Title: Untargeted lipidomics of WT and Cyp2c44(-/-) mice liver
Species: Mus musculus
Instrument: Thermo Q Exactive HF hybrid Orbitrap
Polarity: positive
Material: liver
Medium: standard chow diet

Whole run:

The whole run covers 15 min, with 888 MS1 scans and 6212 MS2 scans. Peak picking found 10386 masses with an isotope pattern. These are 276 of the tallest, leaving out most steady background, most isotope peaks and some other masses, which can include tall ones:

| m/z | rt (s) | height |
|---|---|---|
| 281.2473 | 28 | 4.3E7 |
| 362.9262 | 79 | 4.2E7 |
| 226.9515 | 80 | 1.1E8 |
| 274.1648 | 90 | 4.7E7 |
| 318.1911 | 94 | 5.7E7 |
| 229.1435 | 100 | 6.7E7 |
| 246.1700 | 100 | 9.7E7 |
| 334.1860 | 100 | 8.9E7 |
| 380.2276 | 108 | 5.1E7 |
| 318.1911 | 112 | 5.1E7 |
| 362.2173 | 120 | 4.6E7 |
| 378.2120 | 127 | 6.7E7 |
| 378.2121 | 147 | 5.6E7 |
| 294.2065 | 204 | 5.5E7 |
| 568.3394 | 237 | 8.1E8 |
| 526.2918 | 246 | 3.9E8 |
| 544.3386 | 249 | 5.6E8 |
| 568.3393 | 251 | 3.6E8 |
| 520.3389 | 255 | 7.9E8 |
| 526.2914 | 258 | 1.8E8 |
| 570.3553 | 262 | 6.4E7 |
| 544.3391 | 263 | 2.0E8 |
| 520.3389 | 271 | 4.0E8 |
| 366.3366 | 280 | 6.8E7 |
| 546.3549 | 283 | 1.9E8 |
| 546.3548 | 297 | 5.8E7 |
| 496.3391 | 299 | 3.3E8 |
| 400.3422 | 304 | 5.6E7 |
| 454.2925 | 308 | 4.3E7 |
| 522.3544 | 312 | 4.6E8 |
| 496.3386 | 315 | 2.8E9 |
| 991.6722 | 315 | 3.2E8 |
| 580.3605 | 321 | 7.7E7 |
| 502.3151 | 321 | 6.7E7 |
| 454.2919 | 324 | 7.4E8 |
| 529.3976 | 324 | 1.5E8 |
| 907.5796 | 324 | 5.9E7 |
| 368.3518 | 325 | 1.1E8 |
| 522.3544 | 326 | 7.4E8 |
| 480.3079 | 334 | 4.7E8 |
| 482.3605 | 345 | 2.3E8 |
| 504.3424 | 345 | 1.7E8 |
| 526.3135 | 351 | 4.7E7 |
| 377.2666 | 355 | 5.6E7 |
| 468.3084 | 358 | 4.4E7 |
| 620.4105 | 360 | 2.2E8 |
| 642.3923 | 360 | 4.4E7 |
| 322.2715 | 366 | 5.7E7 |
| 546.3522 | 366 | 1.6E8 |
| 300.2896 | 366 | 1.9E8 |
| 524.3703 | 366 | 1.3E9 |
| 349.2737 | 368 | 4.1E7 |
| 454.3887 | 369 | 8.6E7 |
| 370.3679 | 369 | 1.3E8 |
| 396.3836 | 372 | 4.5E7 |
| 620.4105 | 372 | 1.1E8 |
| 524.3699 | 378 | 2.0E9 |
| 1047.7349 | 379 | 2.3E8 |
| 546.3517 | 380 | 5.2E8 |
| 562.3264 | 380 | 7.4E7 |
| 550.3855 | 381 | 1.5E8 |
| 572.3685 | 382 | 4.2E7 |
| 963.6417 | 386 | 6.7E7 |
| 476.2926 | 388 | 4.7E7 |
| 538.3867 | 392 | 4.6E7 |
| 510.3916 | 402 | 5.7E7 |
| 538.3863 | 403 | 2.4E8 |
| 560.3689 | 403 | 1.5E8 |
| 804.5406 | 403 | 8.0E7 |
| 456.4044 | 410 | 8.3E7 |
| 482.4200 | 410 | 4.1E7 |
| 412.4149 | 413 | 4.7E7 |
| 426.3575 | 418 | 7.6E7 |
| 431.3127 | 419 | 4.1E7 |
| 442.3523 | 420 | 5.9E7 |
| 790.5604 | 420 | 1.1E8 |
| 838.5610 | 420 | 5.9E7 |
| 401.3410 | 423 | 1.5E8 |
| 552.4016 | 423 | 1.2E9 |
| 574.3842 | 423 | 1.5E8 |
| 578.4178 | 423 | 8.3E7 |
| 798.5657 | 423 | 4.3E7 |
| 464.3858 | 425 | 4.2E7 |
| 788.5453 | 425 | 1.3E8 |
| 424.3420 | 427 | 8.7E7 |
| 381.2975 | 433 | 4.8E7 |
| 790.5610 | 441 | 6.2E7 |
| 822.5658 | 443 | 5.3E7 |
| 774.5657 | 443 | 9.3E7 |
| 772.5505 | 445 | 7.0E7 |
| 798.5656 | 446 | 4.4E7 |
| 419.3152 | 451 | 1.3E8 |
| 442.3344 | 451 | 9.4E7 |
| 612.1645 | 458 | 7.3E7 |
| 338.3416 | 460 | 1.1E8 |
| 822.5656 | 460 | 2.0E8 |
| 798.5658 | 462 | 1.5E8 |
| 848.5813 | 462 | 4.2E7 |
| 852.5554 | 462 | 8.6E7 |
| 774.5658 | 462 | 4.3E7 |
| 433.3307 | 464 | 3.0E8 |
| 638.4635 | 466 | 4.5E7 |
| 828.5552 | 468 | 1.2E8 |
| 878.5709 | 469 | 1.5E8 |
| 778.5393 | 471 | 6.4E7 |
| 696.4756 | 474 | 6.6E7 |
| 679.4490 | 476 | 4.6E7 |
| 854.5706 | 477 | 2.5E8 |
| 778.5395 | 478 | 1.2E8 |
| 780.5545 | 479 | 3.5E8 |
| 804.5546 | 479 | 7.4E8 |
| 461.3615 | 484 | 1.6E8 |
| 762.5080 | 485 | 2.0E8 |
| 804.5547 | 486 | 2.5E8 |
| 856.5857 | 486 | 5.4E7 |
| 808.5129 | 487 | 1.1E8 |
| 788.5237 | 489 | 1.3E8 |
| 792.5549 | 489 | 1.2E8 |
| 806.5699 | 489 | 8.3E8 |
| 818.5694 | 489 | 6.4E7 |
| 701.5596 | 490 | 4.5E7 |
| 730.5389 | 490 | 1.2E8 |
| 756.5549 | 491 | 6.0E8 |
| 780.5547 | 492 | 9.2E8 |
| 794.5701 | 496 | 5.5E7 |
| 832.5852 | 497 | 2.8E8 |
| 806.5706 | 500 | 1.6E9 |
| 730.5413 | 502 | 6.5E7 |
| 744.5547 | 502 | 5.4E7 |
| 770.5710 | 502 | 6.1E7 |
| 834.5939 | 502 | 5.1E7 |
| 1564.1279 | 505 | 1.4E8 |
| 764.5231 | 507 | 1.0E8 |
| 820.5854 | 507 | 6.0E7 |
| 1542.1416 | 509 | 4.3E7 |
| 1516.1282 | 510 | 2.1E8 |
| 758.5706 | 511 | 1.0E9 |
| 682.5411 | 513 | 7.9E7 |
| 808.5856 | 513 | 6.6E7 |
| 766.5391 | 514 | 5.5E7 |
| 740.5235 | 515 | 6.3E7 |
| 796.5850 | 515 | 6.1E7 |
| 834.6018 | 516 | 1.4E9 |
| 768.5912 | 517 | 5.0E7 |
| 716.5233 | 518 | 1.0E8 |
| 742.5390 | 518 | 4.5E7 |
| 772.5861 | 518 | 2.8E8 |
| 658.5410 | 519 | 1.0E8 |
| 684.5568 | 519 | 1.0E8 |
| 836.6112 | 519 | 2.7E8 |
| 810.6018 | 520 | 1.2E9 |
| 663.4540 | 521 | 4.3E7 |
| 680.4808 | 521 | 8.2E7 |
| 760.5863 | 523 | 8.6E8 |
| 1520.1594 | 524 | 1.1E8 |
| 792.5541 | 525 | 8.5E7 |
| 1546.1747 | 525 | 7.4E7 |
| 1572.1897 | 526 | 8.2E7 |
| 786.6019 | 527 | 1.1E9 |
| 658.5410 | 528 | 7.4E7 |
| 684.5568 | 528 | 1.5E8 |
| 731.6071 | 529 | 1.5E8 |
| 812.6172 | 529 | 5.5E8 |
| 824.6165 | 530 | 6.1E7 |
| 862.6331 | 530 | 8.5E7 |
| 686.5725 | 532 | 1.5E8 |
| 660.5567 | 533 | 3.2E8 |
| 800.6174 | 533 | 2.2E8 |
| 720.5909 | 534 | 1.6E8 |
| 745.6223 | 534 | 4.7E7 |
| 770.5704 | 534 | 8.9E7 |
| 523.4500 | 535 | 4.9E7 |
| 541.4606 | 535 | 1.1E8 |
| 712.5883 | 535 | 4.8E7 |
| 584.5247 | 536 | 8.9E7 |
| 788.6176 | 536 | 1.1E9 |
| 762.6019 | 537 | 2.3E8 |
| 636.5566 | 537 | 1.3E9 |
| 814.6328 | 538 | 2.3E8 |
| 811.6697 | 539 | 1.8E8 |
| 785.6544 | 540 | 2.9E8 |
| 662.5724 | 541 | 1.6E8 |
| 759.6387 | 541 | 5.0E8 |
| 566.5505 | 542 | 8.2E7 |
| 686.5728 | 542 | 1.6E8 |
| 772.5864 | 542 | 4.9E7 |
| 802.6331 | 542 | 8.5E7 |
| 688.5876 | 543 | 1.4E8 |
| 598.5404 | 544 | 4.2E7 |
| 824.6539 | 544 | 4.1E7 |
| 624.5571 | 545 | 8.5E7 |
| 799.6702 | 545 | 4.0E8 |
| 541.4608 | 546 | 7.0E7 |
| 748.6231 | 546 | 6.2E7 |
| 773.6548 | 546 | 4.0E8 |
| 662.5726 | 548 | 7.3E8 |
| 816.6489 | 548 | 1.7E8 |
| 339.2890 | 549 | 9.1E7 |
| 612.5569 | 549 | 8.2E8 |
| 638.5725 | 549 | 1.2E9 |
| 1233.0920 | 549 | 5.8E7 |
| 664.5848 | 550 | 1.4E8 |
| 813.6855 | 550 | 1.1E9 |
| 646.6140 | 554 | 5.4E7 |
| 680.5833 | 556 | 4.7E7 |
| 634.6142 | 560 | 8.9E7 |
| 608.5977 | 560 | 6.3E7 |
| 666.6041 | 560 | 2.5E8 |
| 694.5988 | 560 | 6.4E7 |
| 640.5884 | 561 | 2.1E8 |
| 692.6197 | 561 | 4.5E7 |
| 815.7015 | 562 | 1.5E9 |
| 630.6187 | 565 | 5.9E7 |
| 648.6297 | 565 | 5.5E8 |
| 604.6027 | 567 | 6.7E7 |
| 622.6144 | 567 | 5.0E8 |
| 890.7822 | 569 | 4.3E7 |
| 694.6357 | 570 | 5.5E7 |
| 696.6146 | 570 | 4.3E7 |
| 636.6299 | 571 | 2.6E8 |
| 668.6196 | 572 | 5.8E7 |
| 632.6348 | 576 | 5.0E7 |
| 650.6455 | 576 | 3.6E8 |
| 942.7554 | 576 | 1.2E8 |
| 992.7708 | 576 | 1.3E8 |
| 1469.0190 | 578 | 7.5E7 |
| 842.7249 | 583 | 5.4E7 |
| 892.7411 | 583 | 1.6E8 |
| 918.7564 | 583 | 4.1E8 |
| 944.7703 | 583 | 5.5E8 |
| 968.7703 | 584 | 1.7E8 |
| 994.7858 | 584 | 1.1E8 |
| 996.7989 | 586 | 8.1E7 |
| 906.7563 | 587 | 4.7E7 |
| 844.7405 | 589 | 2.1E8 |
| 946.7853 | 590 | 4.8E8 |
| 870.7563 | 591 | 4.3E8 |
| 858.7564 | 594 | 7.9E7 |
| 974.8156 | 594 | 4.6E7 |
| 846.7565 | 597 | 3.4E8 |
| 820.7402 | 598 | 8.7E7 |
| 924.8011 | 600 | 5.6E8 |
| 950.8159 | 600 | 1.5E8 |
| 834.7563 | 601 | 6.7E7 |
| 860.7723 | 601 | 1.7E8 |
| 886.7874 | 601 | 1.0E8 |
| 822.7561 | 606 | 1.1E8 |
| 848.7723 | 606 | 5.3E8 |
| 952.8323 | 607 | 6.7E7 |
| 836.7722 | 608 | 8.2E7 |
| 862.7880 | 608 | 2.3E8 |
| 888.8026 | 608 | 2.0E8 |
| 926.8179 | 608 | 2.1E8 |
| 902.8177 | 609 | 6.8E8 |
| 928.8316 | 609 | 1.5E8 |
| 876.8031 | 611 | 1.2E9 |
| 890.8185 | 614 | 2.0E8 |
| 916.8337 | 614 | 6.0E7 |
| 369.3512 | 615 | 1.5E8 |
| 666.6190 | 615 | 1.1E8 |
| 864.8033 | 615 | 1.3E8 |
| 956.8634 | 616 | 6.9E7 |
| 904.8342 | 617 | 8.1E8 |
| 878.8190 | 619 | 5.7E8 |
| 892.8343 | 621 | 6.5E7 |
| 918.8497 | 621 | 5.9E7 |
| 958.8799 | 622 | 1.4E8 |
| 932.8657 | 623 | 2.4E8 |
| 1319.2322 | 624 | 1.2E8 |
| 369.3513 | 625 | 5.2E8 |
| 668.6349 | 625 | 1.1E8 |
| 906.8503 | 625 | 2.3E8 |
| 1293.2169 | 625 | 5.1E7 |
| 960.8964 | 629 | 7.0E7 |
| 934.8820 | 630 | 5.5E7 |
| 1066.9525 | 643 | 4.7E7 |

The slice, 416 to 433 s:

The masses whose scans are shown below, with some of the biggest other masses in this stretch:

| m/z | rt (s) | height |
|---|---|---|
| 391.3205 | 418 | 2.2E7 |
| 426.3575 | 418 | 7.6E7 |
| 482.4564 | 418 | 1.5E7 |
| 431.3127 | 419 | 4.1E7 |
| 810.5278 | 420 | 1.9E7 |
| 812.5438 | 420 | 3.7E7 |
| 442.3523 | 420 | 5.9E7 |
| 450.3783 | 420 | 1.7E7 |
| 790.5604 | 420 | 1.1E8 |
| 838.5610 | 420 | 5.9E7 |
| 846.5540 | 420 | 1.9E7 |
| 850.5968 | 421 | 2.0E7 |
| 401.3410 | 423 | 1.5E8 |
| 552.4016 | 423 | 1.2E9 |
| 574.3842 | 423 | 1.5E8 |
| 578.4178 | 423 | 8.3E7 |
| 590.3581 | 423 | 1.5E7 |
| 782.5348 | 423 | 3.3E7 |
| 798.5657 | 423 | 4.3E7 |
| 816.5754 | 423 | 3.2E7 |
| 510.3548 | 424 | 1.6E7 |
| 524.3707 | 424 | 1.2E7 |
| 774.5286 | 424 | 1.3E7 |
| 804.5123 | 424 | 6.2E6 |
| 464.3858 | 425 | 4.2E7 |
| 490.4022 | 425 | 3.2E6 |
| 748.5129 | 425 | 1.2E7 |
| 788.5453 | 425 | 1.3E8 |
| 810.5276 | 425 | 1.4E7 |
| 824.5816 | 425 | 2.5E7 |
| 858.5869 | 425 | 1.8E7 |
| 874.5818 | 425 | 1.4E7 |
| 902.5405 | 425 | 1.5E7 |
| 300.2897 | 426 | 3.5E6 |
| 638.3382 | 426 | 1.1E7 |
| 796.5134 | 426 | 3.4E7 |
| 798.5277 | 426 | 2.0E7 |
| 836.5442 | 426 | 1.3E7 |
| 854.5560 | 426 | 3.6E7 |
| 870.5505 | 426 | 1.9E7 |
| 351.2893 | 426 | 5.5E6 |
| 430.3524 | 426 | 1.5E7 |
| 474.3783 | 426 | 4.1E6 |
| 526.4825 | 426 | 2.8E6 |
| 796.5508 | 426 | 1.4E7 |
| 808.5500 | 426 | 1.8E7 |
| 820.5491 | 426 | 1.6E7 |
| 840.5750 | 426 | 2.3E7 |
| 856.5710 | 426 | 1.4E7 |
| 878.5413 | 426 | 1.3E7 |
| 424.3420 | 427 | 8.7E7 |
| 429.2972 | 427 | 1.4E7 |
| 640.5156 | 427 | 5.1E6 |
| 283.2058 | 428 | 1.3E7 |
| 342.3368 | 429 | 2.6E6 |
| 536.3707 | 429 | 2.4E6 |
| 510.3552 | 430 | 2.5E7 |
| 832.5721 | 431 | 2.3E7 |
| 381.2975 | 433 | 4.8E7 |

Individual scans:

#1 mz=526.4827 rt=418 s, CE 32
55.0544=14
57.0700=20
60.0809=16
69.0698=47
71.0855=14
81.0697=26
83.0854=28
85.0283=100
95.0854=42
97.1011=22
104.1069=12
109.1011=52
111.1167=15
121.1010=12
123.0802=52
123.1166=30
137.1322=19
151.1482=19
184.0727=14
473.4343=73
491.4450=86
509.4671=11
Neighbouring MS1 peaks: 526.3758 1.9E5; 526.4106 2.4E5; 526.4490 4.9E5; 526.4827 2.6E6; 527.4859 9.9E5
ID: Losses from the precursor: H2O + NH3 to 491.4450. Likely formula C32H60O4 ([M+NH4]+, ion C32H64NO4+). (p = 0.89).
Chance of each structure for C32H60O4 [M+NH4]+:
  [4,5-dimethyl-1-(6-oxooxan-2-yl)tricosan-2-yl] acetate, CCCCCCCCCCCCCCCCCCC(C)C(C)CC(CC1CCCC(=O)O1)OC(C)=O: 10%
  other: 90%

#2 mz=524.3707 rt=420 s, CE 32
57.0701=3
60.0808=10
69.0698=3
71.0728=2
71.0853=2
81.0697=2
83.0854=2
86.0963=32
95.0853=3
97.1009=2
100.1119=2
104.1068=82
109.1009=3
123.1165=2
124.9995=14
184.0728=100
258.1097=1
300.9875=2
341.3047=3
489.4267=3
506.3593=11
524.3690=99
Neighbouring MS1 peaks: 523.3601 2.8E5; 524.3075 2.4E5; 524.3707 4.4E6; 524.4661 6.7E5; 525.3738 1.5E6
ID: Lipid: LPC 18:0 (C26H54NO7P, [M+H]+). Branching and the place of the chain on the backbone are not determined.

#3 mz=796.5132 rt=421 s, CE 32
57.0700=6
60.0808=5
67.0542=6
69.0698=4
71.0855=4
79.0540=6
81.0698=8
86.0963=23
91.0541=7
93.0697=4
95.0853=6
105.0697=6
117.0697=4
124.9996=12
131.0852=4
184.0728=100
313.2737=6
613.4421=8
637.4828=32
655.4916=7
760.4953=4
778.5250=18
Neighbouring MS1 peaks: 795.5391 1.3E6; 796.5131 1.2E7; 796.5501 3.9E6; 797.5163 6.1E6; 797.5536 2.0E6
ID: Best ion formula, uncertain: C41H76NNaO10P+. Another ion of the same compound would help confirm this. (p = 0.57)

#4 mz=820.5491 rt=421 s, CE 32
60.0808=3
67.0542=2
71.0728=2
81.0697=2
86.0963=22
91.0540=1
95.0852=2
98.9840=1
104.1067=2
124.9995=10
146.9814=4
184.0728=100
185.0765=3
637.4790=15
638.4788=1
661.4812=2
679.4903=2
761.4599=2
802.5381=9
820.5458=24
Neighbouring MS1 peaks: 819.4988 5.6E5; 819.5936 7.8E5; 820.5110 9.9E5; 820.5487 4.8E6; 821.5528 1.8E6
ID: Likely the lipid PC 38:7;O (C46H78NO9P, [M+H]+). This scan alone may not settle the call. (p = 0.83)

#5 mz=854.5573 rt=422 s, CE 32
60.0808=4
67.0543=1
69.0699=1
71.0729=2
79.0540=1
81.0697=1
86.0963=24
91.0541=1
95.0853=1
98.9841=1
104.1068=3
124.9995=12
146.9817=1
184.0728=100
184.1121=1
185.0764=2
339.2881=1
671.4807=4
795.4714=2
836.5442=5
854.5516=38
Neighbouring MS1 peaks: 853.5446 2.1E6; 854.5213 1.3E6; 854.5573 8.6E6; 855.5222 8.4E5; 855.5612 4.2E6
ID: Tentatively the lipid PC 38:6;O3 (C46H80NO11P, [M+H]+). (p = 0.63)

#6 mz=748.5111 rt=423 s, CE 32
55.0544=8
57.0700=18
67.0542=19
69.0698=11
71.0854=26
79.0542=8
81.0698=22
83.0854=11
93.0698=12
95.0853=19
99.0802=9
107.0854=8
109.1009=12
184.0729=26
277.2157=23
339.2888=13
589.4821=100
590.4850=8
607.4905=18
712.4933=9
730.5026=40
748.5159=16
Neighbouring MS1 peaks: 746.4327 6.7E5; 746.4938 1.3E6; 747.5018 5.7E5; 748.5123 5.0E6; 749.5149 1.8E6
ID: Losses from the precursor: H2O to 730.5026, C2H8NO4P to 607.4905. Best ion formula, uncertain: C39H75NO10P+. This scan alone may not settle the call. (p = 0.85)

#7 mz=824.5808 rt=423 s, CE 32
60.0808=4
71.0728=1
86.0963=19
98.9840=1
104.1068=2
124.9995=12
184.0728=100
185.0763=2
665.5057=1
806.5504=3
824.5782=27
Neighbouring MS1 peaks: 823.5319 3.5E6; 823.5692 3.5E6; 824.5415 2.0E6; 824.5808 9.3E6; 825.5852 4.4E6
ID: Lipid PC 38:5;O (C46H82NO9P, [M+H]+); chains and positions are not fixed. (p = 0.94)

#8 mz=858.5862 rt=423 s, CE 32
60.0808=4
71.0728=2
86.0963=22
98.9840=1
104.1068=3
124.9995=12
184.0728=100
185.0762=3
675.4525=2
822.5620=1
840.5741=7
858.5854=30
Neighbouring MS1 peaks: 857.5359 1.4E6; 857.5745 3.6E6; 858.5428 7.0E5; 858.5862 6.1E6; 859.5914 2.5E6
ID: Likely formula C46H84NO11P ([M+H]+, ion C46H85NO11P+). (p = 0.80).
Chance of each structure for C46H84NO11P [M+H]+:
  CCC=CCC(C=CC1C2CC(OO2)C1CC=CCCCC(=O)OC(COCCCCCCCCCCCCCCCCCC)COP(=O)([O-])OCC[N+](C)(C)C)OO: 5%
  CCCCCCCCCCCCCCCCCC(=O)OCC(COP(=O)([O-])OCC[N+](C)(C)C)OC(=O)CCCC=CCC1C(O)CC(=O)C1C=CC(O)CCCCC: 4%
  other: 91%

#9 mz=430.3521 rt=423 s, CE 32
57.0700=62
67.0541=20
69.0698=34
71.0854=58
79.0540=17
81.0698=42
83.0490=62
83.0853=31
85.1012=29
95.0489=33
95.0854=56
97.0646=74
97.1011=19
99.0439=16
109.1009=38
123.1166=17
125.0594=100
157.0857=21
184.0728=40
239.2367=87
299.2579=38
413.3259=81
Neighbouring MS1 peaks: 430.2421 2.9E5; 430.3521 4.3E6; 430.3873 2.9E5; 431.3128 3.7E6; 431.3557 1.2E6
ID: Precursor ion composition C24H48NO5+; no structure assigned.

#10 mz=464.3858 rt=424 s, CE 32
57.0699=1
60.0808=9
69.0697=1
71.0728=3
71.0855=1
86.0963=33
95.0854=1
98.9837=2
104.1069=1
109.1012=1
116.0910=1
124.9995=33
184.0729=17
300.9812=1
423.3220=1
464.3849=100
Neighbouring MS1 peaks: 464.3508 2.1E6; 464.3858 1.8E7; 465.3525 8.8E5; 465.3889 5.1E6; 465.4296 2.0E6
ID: The ion is C25H55NO4P+. (p = 1.00)

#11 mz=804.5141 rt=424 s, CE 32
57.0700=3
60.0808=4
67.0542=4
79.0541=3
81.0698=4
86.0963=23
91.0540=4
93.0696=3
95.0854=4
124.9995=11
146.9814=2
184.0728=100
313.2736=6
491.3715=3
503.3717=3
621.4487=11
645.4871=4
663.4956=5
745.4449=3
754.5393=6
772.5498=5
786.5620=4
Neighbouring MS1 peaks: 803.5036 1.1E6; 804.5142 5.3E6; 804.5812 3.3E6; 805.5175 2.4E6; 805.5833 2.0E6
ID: Best ion formula, uncertain: C43H76NNaO9P+. Another ion of the same compound would help confirm this. (p = 0.75)

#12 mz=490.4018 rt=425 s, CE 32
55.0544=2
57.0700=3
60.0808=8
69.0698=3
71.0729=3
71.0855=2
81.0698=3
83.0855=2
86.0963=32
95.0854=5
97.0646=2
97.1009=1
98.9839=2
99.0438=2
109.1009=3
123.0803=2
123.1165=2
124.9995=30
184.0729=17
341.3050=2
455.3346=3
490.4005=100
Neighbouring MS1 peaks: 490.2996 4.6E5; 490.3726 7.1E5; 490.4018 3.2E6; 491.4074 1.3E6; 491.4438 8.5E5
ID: Best ion formula, uncertain: C27H57NO4P+. (p = 0.85).
Chance of each structure for C27H57NO4P [M]+:
  CCCCCCCCCCCC=CCCCCCCCCCOP(=O)(O)OCC[N+](C)(C)C: 14%
  other: 86%

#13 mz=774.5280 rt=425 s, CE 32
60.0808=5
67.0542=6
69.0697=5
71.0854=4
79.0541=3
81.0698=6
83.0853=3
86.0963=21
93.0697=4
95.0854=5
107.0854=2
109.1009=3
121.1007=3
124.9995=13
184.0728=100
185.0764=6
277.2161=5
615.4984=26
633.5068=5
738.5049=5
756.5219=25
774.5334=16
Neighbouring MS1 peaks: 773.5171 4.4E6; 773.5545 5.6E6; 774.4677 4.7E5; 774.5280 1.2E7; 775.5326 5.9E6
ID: Best ion formula, uncertain: C41H77NO10P+. (p = 0.74)

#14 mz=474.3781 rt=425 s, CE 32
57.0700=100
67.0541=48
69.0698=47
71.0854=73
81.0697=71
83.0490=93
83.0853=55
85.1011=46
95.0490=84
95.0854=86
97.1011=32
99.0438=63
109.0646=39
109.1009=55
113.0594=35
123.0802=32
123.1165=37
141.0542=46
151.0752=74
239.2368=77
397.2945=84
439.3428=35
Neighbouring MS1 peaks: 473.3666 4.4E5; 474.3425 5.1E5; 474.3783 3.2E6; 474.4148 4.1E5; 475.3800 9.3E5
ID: Likely formula C26H48O6 ([M+NH4]+, ion C26H52NO6+). (p = 0.73)

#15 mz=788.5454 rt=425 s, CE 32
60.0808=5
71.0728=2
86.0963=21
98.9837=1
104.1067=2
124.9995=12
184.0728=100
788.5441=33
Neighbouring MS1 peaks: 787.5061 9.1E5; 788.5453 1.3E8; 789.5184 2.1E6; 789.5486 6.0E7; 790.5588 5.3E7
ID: Likely the lipid PS 36:2 (C42H78NO10P, [M+H]+). (p = 0.84)

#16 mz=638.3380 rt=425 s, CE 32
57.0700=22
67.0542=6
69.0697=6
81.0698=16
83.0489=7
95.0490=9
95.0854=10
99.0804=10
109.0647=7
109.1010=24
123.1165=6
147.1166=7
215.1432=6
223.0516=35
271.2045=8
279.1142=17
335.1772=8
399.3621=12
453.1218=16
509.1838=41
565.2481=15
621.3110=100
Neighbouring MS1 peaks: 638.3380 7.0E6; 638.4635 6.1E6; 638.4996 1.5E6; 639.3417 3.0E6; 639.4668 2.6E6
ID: Losses from the precursor: NH3 to 621.3110. Fragments with one fitting formula: 147.1166 C11H15+, 109.1010 C8H13+, 95.0854 C7H11+, 81.0698 C6H9+, 57.0700 C4H9+. Candidate ion formulas, none certain: C30H56NO9S2+, score 0.10. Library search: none. The spectrum may be mixed.

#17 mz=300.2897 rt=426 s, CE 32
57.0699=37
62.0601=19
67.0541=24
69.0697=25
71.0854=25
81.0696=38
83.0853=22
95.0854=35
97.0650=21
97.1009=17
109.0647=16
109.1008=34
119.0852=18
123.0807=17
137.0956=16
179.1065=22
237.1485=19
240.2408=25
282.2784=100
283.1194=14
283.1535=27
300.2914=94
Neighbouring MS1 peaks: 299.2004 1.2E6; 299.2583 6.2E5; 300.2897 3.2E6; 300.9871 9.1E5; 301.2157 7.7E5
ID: Likely formula C18H37NO2 ([M+H]+, ion C18H38NO2+). (p = 0.85).
Chance of each structure for C18H37NO2 [M+H]+:
  Palmitoylethanolamide, CCCCCCCCCCCCCCCC(=O)NCCO: 18%
  other: 82%

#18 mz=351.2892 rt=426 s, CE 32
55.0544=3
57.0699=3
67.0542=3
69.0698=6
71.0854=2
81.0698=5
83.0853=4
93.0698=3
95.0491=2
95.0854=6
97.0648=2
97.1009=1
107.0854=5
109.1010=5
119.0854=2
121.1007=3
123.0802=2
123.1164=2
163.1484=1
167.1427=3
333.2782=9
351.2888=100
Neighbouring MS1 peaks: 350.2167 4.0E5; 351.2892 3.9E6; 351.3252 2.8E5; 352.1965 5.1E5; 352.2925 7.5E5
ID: Losses from the precursor: H2O to 333.2782. [M+H]+ of C22H38O3; a weak lead is 3,4-Dimethyl-5-pentyl-2-furanundecanoic acid, CCCCCc1oc(CCCCCCCCCCC(=O)O)c(C)c1C or something close to it. (p = 0.67)

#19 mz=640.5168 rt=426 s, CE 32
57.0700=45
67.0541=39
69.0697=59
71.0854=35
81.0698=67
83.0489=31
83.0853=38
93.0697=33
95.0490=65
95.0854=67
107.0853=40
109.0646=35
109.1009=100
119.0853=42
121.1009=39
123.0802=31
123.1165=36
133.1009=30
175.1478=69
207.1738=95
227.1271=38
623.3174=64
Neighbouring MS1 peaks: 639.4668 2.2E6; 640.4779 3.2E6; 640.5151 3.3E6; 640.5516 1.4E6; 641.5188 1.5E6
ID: Fragments with one fitting formula: 109.1009 C8H13+, 95.0854 C7H11+, 81.0698 C6H9+, 69.0697 C5H9+, 57.0700 C4H9+. Candidate ion formulas, none certain: C37H70NO7+, score 0.37. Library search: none. The spectrum may be mixed.

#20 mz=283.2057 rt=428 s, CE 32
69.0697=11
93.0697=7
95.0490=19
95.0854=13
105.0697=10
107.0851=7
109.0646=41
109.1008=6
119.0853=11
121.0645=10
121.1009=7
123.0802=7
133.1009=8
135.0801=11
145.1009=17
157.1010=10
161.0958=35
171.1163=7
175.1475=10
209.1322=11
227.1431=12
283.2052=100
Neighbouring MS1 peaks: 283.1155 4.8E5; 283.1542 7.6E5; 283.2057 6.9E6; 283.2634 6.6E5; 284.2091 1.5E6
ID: The ion is C20H27O+. (p = 1.00)

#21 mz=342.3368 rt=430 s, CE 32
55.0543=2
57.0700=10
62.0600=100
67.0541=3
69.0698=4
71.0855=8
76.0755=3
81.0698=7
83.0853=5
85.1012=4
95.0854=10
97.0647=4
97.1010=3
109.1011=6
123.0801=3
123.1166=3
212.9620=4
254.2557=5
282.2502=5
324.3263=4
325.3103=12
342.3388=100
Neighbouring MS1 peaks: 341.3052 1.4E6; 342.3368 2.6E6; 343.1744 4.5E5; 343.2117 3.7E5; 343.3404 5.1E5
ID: Fragments are those of a N-acylethanolamine. Mass fits NAE 19:0, C21H43NO2, as [M+H]+.

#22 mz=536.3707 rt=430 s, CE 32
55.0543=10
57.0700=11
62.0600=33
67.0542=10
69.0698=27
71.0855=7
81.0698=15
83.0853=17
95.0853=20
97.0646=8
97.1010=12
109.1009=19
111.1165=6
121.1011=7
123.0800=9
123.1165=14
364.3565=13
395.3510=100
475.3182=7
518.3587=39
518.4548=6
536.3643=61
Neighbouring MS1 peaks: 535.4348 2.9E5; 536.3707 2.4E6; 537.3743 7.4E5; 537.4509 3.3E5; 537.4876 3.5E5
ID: lysophosphatidylethanolamine; LPE 22:1; C27H54NO7P; [M+H]+.

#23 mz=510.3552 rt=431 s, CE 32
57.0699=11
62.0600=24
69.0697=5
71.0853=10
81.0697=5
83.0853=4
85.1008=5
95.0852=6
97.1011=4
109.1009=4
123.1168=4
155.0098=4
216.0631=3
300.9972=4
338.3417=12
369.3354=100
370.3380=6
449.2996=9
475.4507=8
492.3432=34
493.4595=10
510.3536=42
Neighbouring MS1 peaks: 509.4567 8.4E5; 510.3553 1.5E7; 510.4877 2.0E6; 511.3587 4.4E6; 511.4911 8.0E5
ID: [M+H]+ of LPE 20:0, C25H52NO7P (rule-based lipid annotation).

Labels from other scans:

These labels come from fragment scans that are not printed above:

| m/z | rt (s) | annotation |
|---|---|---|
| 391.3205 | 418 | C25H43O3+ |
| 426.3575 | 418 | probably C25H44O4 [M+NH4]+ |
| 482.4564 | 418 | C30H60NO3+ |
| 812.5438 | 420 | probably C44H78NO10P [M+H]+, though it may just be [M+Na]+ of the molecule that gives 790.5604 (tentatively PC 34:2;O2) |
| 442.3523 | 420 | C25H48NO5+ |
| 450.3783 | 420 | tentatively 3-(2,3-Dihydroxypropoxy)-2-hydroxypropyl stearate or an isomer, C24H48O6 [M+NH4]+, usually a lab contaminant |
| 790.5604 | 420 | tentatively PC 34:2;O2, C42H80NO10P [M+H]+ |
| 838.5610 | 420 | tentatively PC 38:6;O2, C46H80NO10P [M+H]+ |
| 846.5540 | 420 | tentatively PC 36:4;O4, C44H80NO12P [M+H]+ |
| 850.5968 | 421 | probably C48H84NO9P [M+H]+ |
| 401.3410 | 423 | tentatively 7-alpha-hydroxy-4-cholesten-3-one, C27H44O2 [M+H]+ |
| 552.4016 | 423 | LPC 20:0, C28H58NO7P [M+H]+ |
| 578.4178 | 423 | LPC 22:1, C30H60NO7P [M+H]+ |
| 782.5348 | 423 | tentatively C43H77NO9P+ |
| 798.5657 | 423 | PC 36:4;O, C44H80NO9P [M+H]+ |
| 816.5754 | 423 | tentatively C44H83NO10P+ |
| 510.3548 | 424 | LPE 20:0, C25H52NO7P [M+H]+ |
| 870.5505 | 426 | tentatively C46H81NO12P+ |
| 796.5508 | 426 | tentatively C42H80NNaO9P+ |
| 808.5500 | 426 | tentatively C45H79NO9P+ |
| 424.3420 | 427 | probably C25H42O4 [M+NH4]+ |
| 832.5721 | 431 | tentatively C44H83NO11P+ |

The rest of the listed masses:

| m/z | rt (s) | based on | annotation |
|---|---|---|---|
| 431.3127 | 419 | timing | probably [M+Na]+ of the molecule that gives 426.3575 (C25H44O4) |
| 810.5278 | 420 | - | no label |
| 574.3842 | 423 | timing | probably [M+Na]+ of the molecule that gives 552.4016 (LPC 20:0) |
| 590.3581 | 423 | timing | probably [M+K]+ of the molecule that gives 552.4016 (LPC 20:0) |
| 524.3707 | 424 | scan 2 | LPC 18:0, C26H54NO7P [M+H]+ |
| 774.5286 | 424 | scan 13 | tentatively C41H77NO10P+ |
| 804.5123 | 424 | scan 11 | tentatively C43H76NNaO9P+ |
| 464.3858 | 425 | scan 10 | C25H55NO4P+ |
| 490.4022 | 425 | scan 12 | tentatively C27H57NO4P+ |
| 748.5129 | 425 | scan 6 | tentatively C39H75NO10P+ |
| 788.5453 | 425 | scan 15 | likely PS 36:2, C42H78NO10P [M+H]+ |
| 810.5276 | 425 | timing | probably [M+Na]+ of the molecule that gives 788.5453 (likely PS 36:2) |
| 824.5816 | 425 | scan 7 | PC 38:5;O, C46H82NO9P [M+H]+ |
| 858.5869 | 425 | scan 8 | probably C46H84NO11P [M+H]+ |
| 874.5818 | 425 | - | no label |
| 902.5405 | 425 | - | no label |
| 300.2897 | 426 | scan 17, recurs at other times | probably C18H37NO2 [M+H]+ (perhaps background, or a peak's tail) |
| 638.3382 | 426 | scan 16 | no label |
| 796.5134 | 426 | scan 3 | tentatively C41H76NNaO10P+ |
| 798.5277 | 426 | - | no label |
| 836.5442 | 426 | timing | probably [M+H-H2O]+ of the molecule that gives 854.5560 (tentatively PC 38:6;O3) |
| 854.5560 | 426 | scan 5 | tentatively PC 38:6;O3, C46H80NO11P [M+H]+ |
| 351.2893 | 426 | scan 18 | tentatively 3,4-Dimethyl-5-pentyl-2-furanundecanoic acid or an isomer, C22H38O3 [M+H]+ |
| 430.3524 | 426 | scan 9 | C24H48NO5+ |
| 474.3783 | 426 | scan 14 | probably C26H48O6 [M+NH4]+ |
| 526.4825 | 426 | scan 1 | probably C32H60O4 [M+NH4]+ |
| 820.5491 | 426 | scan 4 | likely PC 38:7;O, C46H78NO9P [M+H]+ |
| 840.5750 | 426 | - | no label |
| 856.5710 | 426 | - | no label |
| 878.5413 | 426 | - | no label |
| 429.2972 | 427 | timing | probably [M+Na]+ of the molecule that gives 424.3420 (C25H42O4) |
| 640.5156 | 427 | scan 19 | no label |
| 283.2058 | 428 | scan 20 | C20H27O+ |
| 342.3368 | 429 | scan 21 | NAE 19:0, C21H43NO2 [M+H]+ |
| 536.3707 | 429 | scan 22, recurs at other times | LPE 22:1, C27H54NO7P [M+H]+ (perhaps background, or a peak's tail) |
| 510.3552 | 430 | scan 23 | LPE 20:0, C25H52NO7P [M+H]+ |
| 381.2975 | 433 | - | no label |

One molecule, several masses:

- At 418 s, 2 masses probably come from one molecule, C25H44O4: 426.3575 [M+NH4]+ and 431.3127 [M+Na]+.
- At 423 s, 3 masses probably come from one molecule, LPC 20:0 (C28H58NO7P): 552.4016 [M+H]+, 574.3842 [M+Na]+ and 590.3581 [M+K]+.
- At 425 s, 2 masses probably come from one molecule, likely PS 36:2 (C42H78NO10P): 788.5453 [M+H]+ and 810.5276 [M+Na]+.
- At 426 s, 2 masses probably come from one molecule, tentatively PC 38:6;O3 (C46H80NO11P): 854.5560 [M+H]+ and 836.5442 [M+H-H2O]+.
- At 427 s, 2 masses probably come from one molecule, C25H42O4: 424.3420 [M+NH4]+ and 429.2972 [M+Na]+.